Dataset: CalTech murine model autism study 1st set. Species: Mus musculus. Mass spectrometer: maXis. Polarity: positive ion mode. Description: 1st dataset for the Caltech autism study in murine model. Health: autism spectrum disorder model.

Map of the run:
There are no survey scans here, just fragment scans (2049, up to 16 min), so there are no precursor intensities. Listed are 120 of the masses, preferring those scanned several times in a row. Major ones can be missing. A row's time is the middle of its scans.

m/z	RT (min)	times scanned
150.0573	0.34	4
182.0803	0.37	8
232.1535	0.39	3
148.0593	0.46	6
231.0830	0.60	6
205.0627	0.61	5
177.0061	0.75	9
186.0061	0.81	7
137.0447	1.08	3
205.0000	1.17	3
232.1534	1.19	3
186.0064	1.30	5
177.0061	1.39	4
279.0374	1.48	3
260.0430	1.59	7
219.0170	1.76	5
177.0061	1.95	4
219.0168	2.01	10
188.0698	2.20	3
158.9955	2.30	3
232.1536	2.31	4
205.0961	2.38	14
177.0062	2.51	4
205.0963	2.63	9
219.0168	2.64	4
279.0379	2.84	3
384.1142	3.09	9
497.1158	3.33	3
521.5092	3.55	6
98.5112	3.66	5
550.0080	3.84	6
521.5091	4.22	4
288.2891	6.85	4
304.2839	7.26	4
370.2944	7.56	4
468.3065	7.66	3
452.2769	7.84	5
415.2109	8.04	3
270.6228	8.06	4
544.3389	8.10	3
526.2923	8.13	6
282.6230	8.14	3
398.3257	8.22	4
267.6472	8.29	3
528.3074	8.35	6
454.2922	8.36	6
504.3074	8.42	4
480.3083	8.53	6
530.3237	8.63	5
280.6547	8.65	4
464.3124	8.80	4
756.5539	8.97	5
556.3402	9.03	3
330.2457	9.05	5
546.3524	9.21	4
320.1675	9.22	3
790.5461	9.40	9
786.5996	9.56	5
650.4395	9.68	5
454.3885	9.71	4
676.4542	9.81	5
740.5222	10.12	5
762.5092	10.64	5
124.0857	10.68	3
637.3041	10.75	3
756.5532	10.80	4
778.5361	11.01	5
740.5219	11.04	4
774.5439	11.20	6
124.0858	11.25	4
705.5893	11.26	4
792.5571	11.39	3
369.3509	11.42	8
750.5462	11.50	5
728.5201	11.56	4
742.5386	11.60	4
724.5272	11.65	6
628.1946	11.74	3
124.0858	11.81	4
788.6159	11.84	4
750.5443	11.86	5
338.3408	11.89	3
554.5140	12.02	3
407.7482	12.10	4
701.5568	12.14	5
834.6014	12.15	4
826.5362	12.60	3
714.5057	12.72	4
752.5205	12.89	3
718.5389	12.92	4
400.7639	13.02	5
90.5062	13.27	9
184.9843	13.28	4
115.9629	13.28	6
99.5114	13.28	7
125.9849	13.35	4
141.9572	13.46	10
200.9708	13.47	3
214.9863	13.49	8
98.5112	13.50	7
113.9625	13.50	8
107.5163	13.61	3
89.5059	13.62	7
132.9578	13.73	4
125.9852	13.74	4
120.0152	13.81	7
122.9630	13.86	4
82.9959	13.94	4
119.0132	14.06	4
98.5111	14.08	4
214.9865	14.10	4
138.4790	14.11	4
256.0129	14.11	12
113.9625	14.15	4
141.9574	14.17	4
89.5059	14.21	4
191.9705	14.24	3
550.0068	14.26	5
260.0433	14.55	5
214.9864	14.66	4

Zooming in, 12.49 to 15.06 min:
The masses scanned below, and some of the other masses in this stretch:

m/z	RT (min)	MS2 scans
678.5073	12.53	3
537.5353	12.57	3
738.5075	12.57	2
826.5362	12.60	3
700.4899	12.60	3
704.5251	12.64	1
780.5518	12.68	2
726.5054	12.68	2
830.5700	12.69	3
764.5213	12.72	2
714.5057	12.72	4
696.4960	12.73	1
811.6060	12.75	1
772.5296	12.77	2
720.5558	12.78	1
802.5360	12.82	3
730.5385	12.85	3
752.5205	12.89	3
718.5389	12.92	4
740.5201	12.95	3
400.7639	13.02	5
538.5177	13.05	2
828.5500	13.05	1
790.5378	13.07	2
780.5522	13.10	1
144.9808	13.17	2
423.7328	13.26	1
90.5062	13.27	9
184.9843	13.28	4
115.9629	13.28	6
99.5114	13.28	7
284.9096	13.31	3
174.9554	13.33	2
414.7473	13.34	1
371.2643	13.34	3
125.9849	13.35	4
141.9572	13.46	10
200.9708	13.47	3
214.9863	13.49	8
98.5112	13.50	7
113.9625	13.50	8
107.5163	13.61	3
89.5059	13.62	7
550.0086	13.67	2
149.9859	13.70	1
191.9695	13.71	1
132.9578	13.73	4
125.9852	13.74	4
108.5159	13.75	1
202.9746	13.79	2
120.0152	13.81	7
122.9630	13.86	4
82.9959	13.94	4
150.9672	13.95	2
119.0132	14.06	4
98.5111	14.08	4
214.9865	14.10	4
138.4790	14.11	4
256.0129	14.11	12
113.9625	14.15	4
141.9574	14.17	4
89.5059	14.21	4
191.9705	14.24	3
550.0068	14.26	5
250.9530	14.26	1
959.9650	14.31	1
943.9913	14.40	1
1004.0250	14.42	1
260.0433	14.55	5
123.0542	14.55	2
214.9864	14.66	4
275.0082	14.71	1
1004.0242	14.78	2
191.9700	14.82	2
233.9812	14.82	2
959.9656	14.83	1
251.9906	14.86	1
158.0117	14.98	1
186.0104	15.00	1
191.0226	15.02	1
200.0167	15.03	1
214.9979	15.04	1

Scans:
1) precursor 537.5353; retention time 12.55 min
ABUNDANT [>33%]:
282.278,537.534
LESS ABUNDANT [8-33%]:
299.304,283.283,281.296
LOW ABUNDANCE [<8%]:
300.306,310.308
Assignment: Tentatively N-[2-(hexadecanoylamino)ethyl]hexadecanamide, CCCCCCCCCCCCCCCC(=O)NCCNC(=O)CCCCCCCCCCCCCCC or a related isomer (C34H68N2O2, [M+H]+). Confidence 0.68. Likely class: Fatty Acyls.
Peak assignments:
  m/z 537.534 C34H69N2O2+ precursor
  m/z 299.304 C18H39N2O+
  m/z 282.278 C18H36NO+
  m/z 281.296 C18H37N2+

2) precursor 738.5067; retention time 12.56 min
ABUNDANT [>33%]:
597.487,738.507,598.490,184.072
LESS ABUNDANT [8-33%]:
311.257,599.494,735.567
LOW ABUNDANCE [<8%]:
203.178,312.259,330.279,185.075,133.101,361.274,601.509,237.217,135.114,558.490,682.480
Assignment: Composition C41H73NO8P+; not identified further. Confidence 1.00. Likely class: Glycerophospholipids.
Peak assignments:
  m/z 738.507 C41H73NO8P+ precursor
  m/z 598.490 C35H69NO4P+
  m/z 597.487 C39H65O4+
  m/z 330.279 C22H36NO+
  m/z 311.257 C19H35O3+
  m/z 203.178 C15H23+
  m/z 184.072 C5H15NO4P+
  m/z 133.101 C10H13+

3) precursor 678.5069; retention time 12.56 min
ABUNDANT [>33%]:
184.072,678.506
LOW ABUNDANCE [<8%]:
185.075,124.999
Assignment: [M+H]+ of PC 28:0, C36H72NO8P (rule-based lipid annotation).
Peak assignments:
  m/z 678.506 C36H73NO8P+ precursor
  m/z 184.072 C5H15NO4P+
  m/z 124.999 C2H6O4P+

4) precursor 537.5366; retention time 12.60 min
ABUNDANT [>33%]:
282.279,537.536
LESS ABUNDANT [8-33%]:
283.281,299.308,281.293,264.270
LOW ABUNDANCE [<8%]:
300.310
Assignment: Ion formula probably C34H69N2O2+. Another ion of the same compound would help confirm this. Confidence 0.75.
Peak assignments:
  m/z 537.536 C34H69N2O2+ precursor
  m/z 282.279 C18H36NO+
  m/z 281.293 C18H37N2+
  m/z 264.270 C18H34N+

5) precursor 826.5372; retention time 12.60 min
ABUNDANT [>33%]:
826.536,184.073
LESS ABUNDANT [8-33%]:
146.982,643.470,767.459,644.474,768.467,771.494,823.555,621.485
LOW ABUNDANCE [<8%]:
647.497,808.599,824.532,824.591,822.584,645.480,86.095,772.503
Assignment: Probably PC 40:10, C48H76NO8P, as [M+H]+. Confidence 0.74.
Peak assignments:
  m/z 826.536 C48H77NO8P+ precursor
  m/z 772.503 C48H71NO5P+
  m/z 771.494 C45H72O8P+
  m/z 768.467 C45H69O8P+•
  m/z 767.459 C45H68O8P+
  m/z 184.073 C5H15NO4P+
  m/z 86.095 C5H12N+

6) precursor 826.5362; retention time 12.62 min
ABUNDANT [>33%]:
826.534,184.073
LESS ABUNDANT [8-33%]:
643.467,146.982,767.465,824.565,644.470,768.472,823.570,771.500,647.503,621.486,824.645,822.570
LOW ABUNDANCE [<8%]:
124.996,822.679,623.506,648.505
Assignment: Ion formula probably C48H77NO8P+. Confidence 0.74.
Peak assignments:
  m/z 826.534 C48H77NO8P+ precursor
  m/z 768.472 C45H69O8P+•
  m/z 767.465 C45H68O8P+
  m/z 184.073 C5H15NO4P+

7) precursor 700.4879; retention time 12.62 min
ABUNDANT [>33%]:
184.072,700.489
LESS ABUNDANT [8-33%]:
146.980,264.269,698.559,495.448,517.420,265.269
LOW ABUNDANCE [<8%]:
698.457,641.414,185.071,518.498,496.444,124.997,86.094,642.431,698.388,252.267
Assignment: Comes out with scan 3, and the two masses fit one molecule, C36H72NO8P, as [M+H]+ there and [M+Na]+ here. The ion is then C36H72NNaO8P+.
Peak assignments:
  m/z 700.489 C36H72NNaO8P+ precursor
  m/z 641.414 C33H63NaO8P+
  m/z 264.269 C18H34N+

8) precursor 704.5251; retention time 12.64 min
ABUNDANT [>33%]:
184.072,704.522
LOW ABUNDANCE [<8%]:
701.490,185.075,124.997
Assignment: Level 3: PC 30:1 | C38H74NO8P | [M+H]+.
Peak assignments:
  m/z 704.522 C38H75NO8P+ precursor
  m/z 184.072 C5H15NO4P+

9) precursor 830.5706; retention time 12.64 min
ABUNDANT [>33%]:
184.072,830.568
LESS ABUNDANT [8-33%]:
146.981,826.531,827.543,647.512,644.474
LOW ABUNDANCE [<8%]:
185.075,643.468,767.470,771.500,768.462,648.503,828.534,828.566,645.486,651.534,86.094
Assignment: Ion C48H81NO8P+, likely [M+H]+ of C48H80NO8P; structure open. Confidence 0.78.
Peak assignments:
  m/z 830.568 C48H81NO8P+ precursor
  m/z 643.468 C36H68O7P+
  m/z 184.072 C5H15NO4P+

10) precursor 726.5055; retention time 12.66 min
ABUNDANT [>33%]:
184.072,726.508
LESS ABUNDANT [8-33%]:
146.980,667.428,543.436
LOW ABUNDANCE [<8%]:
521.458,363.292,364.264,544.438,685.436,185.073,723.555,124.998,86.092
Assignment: Elutes with scan 8, and the two masses fit one molecule, C38H74NO8P, as [M+H]+ there and [M+Na]+ here. Without that clue: Ion C40H73NO8P+, likely [M+H]+ of C40H72NO8P; structure open. This scan alone may not settle the call. Confidence 0.83.
Peak assignments:
  m/z 726.508 C40H73NO8P+ precursor
  m/z 667.428 C37H64O8P+
  m/z 543.436 C35H59O4+
  m/z 364.264 C25H34NO+
  m/z 184.072 C5H15NO4P+

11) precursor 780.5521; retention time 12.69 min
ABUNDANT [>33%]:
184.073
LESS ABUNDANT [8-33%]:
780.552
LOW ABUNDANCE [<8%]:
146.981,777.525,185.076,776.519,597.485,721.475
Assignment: Ion formula probably C42H80NNaO8P+. Confidence 0.62.
Peak assignments:
  m/z 780.552 C42H80NNaO8P+ precursor
  m/z 146.981 C2H5NaO4P+

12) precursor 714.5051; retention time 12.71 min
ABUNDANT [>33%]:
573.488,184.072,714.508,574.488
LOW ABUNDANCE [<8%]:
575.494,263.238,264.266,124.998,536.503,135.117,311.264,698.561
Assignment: Composition C39H73NO8P+; not identified further. Confidence 1.00.
Peak assignments:
  m/z 714.508 C39H73NO8P+ precursor
  m/z 573.488 C37H65O4+
  m/z 264.266 C18H34N+
  m/z 184.072 C5H15NO4P+
  m/z 124.998 C2H6O4P+

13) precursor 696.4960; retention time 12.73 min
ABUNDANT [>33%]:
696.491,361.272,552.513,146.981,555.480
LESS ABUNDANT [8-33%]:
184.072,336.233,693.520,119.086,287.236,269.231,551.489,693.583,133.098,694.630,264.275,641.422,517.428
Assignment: Composition C39H71NO7P+; not identified further. Confidence 0.98.
Peak assignments:
  m/z 696.491 C39H71NO7P+ precursor
  m/z 552.513 C38H66NO+
  m/z 361.272 C23H37O3+
  m/z 336.233 C23H30NO+
  m/z 287.236 C20H31O+
  m/z 184.072 C5H15NO4P+

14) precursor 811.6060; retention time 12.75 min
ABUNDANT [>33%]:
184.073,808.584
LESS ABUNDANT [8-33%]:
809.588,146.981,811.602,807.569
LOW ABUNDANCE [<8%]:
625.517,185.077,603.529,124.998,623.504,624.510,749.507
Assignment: Probably PC 38:4, C46H84NO8P, as [M+H]+. The selected precursor is its M+1 isotope peak. Confidence 0.76.

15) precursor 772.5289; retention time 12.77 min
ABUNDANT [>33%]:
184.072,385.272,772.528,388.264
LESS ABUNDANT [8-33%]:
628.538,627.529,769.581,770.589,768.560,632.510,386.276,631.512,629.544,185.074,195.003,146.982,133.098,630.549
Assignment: Ion formula probably C45H75NO7P+. Confidence 0.82.
Peak assignments:
  m/z 772.528 C45H75NO7P+ precursor
  m/z 628.538 C41H72O4+•
  m/z 627.529 C41H71O4+
  m/z 388.264 C27H34NO+
  m/z 195.003 C5H8O6P+
  m/z 184.072 C5H15NO4P+

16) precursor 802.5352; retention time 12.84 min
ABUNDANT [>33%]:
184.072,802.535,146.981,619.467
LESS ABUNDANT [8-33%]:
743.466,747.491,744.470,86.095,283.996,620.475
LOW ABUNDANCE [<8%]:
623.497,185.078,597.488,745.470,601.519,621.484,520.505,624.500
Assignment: Composition C44H78NNaO8P+; not identified further. Confidence 0.94.
Peak assignments:
  m/z 802.535 C44H78NNaO8P+ precursor
  m/z 624.500 C40H66NO4+
  m/z 601.519 C39H69O4+
  m/z 146.981 C2H5NaO4P+

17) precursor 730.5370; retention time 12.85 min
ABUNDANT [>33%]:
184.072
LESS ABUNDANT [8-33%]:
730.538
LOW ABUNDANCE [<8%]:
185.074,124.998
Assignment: Composition C40H77NO8P+; not identified further. Confidence 1.00.
Peak assignments:
  m/z 730.538 C40H77NO8P+ precursor
  m/z 184.072 C5H15NO4P+

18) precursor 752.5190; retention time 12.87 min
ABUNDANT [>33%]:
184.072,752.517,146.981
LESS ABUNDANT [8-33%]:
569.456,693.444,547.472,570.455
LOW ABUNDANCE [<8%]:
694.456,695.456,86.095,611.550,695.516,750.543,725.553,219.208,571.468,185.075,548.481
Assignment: Composition C40H76NNaO8P+; not identified further. Another ion of the same compound would help confirm this. Confidence 0.98.
Peak assignments:
  m/z 752.517 C40H76NNaO8P+ precursor
  m/z 695.456 C37H69NaO8P+
  m/z 693.444 C37H67NaO8P+
  m/z 611.550 C38H76O3P+
  m/z 569.456 C37H61O4+
  m/z 547.472 C35H63O4+
  m/z 146.981 C2H5NaO4P+

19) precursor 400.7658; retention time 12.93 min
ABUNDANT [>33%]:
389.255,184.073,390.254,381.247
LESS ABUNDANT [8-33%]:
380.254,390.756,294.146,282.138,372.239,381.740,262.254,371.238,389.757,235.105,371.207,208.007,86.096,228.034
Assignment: Unassigned.

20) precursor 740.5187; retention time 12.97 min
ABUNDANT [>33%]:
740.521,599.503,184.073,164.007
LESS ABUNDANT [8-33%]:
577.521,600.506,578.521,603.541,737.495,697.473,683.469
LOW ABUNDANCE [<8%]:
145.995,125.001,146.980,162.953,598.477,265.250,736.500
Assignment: Composition C39H76NNaO8P+; not identified further. Another ion of the same compound would help confirm this. Confidence 0.96.
Peak assignments:
  m/z 740.521 C39H76NNaO8P+ precursor
  m/z 697.473 C37H71NaO8P+
  m/z 164.007 C2H8NNaO4P+
  m/z 146.980 C2H5NaO4P+

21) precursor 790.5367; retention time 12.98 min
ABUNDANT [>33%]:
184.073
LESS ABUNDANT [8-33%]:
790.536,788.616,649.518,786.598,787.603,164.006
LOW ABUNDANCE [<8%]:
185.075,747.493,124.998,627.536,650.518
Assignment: Composition C45H77NO8P+; not identified further. Confidence 0.99. Likely class: Glycerophospholipids.
Peak assignments:
  m/z 790.536 C45H77NO8P+ precursor
  m/z 747.493 C43H72O8P+
  m/z 649.518 C43H69O4+
  m/z 184.073 C5H15NO4P+
  m/z 124.998 C2H6O4P+

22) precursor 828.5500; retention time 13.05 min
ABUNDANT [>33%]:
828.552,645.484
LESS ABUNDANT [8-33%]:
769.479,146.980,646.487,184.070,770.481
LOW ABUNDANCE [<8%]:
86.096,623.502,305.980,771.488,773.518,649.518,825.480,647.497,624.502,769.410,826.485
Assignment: Composition C46H80NNaO8P+; not identified further. Confidence 0.98.
Peak assignments:
  m/z 828.552 C46H80NNaO8P+ precursor
  m/z 771.488 C43H73NaO8P+
  m/z 769.479 C43H71NaO8P+
  m/z 146.980 C2H5NaO4P+
  m/z 86.096 C5H12N+

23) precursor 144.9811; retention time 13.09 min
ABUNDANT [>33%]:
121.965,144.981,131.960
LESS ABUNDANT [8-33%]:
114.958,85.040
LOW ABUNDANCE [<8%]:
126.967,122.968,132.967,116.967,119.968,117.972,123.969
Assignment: Reads as inorganic or metal-containing ion. Confidence 0.80.

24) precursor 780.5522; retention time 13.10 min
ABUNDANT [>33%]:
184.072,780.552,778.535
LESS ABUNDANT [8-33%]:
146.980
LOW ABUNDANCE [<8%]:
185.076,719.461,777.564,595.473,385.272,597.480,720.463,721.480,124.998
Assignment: Ion C44H79NO8P+, likely [M+H]+ of C44H78NO8P; structure open. Confidence 0.95.
Peak assignments:
  m/z 780.552 C44H79NO8P+ precursor
  m/z 184.072 C5H15NO4P+

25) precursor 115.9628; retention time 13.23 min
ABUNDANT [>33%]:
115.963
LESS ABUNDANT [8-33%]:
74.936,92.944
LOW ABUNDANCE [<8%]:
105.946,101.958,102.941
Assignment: Reads as inorganic or metal-containing ion. This scan alone may not settle the call. Confidence 0.69.

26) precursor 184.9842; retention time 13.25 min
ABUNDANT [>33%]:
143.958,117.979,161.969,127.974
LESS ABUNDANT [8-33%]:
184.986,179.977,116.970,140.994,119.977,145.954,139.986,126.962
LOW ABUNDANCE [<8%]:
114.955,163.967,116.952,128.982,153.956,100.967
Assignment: Reads as inorganic or metal-containing ion. Confidence 0.80.

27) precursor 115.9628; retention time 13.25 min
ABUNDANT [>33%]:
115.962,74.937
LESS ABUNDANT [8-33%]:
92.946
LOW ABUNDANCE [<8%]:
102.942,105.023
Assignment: Reads as inorganic or metal-containing ion. This scan alone may not settle the call. Confidence 0.63.

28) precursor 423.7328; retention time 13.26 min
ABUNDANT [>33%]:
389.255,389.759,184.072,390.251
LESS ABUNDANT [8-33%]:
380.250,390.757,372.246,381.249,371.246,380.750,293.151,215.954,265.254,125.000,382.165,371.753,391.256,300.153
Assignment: No annotation.

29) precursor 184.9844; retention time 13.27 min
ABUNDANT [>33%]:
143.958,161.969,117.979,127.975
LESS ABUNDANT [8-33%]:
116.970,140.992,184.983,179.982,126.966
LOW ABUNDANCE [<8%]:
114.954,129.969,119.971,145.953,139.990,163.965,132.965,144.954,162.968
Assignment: Reads as inorganic or metal-containing ion. Confidence 0.80.

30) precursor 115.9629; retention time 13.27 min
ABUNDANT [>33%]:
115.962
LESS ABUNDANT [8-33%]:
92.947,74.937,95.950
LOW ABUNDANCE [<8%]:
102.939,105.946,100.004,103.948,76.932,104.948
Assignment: Reads as inorganic or metal-containing ion. This scan alone may not settle the call. Confidence 0.69.

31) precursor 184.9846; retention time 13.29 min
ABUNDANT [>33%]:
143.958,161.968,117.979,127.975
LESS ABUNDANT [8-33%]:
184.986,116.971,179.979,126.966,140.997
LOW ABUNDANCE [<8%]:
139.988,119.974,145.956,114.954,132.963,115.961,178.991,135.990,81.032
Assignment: Reads as inorganic or metal-containing ion. Confidence 0.80.

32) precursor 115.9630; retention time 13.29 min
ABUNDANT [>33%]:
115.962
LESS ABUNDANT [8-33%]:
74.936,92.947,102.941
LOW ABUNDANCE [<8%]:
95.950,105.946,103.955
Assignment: Reads as inorganic or metal-containing ion. This scan alone may not settle the call. Confidence 0.63.

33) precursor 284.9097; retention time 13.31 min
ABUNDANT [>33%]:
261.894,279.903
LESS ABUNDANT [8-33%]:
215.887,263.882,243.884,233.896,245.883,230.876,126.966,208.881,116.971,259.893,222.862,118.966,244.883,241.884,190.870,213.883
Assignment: Reads as inorganic or metal-containing ion. This scan alone may not settle the call. Confidence 0.70.

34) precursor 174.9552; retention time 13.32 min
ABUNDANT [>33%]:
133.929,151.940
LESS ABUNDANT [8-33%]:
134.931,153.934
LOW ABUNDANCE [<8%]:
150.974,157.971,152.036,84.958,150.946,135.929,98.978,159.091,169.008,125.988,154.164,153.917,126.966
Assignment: Reads as inorganic or metal-containing ion. Confidence 0.80.

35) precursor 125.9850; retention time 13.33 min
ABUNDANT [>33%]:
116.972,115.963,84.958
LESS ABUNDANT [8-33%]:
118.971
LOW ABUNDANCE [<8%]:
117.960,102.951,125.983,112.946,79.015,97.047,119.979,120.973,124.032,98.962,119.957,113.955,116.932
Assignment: Reads as inorganic or metal-containing ion. Confidence 0.80.

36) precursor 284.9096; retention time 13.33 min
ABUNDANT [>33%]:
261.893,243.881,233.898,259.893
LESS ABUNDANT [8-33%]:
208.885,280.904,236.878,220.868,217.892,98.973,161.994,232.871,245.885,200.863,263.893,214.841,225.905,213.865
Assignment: Reads as inorganic or metal-containing ion. This scan alone may not settle the call. Confidence 0.61.

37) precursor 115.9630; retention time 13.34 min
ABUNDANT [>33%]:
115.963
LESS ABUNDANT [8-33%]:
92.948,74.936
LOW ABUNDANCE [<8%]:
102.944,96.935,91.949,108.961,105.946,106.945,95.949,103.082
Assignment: Reads as inorganic or metal-containing ion. This scan alone may not settle the call. Confidence 0.78.

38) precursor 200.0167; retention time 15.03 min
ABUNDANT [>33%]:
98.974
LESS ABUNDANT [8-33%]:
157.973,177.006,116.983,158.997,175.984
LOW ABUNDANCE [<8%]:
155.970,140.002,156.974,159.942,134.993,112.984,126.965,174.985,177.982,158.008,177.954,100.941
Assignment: Reads as inorganic or metal-containing ion. Confidence 0.80.

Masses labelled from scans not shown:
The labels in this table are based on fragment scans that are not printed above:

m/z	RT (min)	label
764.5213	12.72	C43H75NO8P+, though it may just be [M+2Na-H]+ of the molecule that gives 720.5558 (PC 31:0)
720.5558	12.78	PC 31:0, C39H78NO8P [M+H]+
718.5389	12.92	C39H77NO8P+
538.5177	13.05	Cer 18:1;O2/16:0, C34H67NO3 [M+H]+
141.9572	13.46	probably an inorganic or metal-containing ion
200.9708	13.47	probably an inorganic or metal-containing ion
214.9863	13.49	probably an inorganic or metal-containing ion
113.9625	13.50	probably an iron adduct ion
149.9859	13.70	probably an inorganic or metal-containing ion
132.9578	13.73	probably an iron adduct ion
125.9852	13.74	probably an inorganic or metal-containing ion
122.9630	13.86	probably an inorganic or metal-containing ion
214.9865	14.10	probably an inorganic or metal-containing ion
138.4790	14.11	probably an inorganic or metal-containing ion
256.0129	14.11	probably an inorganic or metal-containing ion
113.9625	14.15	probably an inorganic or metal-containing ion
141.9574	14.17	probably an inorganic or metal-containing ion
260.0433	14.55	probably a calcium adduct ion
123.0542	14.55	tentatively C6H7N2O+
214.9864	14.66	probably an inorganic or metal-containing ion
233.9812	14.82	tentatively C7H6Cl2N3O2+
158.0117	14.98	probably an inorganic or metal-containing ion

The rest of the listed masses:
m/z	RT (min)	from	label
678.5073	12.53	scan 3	PC 28:0, C36H72NO8P [M+H]+
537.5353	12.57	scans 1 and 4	tentatively N-[2-(hexadecanoylamino)ethyl]hexadecanamide or an isomer, C34H68N2O2 [M+H]+, usually a lab contaminant
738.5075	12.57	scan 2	C41H73NO8P+
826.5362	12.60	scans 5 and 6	likely PC 40:10, C48H76NO8P [M+H]+
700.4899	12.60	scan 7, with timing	probably [M+Na]+ of the molecule that gives 678.5073 (PC 28:0)
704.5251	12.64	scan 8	PC 30:1, C38H74NO8P [M+H]+
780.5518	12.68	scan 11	tentatively C42H80NNaO8P+
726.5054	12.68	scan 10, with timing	probably C40H72NO8P [M+H]+, though it may just be [M+Na]+ of the molecule that gives 704.5251 (PC 30:1)
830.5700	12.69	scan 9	probably C48H80NO8P [M+H]+
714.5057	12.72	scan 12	C39H73NO8P+
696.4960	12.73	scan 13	C39H71NO7P+
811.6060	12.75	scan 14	perhaps an isotope peak of C46H85NO8P+
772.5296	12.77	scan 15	tentatively C45H75NO7P+
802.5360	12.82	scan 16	C44H78NNaO8P+
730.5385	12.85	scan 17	C40H77NO8P+
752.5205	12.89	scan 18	probably C40H76NNaO8P+
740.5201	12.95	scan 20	probably C39H76NNaO8P+
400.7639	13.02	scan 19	no label
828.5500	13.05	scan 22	C46H80NNaO8P+
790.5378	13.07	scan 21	C45H77NO8P+
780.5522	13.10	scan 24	probably C44H78NO8P [M+H]+
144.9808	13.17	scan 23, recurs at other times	probably an inorganic or metal-containing ion (perhaps background, or a peak's tail)
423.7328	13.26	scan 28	no label
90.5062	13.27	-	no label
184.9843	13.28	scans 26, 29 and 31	probably an inorganic or metal-containing ion
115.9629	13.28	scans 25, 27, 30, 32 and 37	probably an inorganic or metal-containing ion
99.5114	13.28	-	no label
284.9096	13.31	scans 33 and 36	probably an inorganic or metal-containing ion
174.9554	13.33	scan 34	probably an inorganic or metal-containing ion
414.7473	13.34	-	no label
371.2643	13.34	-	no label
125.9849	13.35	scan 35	probably an inorganic or metal-containing ion
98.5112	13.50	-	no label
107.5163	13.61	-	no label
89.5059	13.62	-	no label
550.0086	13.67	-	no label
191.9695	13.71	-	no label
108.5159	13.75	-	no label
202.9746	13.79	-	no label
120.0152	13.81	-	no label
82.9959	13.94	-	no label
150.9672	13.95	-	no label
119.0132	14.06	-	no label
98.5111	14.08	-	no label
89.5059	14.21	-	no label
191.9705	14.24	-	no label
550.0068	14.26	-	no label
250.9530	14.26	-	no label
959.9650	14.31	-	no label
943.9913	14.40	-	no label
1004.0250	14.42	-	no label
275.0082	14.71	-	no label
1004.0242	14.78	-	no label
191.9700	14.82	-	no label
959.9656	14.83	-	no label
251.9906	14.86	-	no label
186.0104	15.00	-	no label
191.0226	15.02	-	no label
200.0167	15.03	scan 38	probably an inorganic or metal-containing ion
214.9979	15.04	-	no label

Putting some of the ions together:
- At 12.53 min, 2 masses probably come from one molecule, PC 28:0 (C36H72NO8P): 678.5073 [M+H]+ and 700.4899 [M+Na]+.